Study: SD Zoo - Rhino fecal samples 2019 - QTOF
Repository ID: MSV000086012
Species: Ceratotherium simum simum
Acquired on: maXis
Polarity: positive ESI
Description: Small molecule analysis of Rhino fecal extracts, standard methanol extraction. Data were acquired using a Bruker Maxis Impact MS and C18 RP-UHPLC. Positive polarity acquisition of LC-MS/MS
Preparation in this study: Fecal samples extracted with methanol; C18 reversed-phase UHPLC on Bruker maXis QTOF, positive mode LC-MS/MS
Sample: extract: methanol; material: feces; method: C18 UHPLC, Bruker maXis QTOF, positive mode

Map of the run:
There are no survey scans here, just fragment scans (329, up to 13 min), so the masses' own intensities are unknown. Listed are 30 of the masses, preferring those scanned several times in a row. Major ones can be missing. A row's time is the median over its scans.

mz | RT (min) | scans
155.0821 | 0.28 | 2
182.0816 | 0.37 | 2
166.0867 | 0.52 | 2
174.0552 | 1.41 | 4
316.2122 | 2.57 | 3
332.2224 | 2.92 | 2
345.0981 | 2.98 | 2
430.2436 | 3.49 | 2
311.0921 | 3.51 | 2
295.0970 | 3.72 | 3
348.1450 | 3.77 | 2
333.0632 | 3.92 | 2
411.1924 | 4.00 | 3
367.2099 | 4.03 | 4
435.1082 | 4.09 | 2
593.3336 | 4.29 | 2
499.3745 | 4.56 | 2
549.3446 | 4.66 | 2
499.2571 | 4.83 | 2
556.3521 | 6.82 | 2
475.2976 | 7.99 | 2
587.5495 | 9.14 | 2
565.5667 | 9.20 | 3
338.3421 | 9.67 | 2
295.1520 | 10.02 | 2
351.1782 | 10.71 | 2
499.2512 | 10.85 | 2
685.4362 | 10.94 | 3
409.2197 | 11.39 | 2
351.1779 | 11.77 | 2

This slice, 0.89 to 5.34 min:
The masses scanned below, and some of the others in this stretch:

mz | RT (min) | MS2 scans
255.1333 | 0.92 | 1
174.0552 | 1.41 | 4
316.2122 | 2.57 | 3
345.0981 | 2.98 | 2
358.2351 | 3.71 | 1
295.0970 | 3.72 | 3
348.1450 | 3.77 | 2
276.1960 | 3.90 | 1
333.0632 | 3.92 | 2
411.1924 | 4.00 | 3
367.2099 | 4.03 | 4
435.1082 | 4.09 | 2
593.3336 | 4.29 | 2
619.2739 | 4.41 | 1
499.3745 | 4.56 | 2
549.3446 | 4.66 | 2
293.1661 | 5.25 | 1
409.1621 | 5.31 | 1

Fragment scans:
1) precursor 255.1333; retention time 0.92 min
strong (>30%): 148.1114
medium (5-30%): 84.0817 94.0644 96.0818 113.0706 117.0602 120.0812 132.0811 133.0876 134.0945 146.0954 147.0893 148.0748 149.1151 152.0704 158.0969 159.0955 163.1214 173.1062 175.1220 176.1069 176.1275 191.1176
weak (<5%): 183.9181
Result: Ion C12H19N2O4+, likely [M+H]+ of C12H18N2O4; structure open.

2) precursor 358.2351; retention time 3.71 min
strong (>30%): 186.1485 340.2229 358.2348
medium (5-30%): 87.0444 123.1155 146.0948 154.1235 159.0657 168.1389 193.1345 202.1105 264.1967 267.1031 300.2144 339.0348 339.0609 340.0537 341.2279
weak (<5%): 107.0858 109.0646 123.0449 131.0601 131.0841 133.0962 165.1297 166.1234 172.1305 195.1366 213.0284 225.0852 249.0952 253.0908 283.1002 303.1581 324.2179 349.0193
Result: By mass alone: 168.1389 C10H18NO+, 166.1234 C10H16NO+, 154.1235 C9H16NO+, 131.0601 C8H7N2+, 123.0449 C7H7O2+, 107.0858 C8H11+, 87.0444 C4H7O2+. Candidate ion formulas, none certain: C17H32N3O5+ 0.15. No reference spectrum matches.

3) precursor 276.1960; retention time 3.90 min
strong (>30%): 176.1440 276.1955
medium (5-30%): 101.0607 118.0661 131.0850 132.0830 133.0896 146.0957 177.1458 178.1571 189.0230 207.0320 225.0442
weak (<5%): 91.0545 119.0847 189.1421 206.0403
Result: Candidate ion formulas, none certain: C17H26NO2+ 0.66. The first would be C17H25NO2 as [M+H]+. Under C17H26NO2+: fragment formulas: 176.1440 C12H18N+, 131.0850 C10H11+, 118.0661 C8H8N+, 101.0607 C5H9O2+, 91.0545 C7H7+. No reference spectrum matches.

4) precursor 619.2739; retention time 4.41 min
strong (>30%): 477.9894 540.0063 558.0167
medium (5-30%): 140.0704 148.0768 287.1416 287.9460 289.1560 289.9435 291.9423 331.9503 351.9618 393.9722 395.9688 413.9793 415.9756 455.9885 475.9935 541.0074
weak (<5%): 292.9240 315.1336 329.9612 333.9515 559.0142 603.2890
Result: Ion formula probably C33H39N4O8+. A better scan would help confirm this. Some main peaks are unassigned, so the spectrum may be mixed.

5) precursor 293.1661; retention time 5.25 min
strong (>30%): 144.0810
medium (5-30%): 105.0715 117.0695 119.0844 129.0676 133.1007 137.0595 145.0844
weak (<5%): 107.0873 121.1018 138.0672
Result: Candidate ion formulas, none certain: C19H21N2O+ 0.56. The first would be C19H20N2O as [M+H]+. Under C19H21N2O+: peaks explained: 144.0810 C10H10N+, 133.1007 C10H13+, 121.1018 C9H13+, 117.0695 C9H9+. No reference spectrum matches.

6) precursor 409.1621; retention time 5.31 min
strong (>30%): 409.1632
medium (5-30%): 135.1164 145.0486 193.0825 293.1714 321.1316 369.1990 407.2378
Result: Ion formula probably C22H26NaO6+. A better scan would help confirm this.

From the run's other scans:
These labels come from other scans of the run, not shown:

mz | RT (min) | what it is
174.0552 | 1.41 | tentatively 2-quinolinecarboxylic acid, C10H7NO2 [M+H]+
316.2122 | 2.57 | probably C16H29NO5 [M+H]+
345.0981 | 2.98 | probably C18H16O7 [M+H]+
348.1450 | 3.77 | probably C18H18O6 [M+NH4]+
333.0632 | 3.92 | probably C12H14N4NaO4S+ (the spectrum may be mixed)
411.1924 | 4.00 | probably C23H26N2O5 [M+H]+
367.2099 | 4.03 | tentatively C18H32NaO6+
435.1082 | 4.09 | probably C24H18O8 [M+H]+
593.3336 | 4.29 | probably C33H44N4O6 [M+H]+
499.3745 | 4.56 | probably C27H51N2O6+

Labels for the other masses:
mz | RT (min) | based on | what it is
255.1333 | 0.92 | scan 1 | probably C12H18N2O4 [M+H]+
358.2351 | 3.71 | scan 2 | no label
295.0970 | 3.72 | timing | probably [M+H-2H2O]+ of the molecule that gives 348.1450 (C18H18O6)
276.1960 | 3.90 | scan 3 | no label
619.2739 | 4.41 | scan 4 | tentatively C33H39N4O8+ (the spectrum may be mixed)
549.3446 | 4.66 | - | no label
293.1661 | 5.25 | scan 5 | no label
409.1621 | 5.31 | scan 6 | tentatively C22H26NaO6+

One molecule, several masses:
- At 3.77 min, 2 masses probably come from one molecule, C18H18O6: 348.1450 [M+NH4]+ and 295.0970 [M+H-2H2O]+.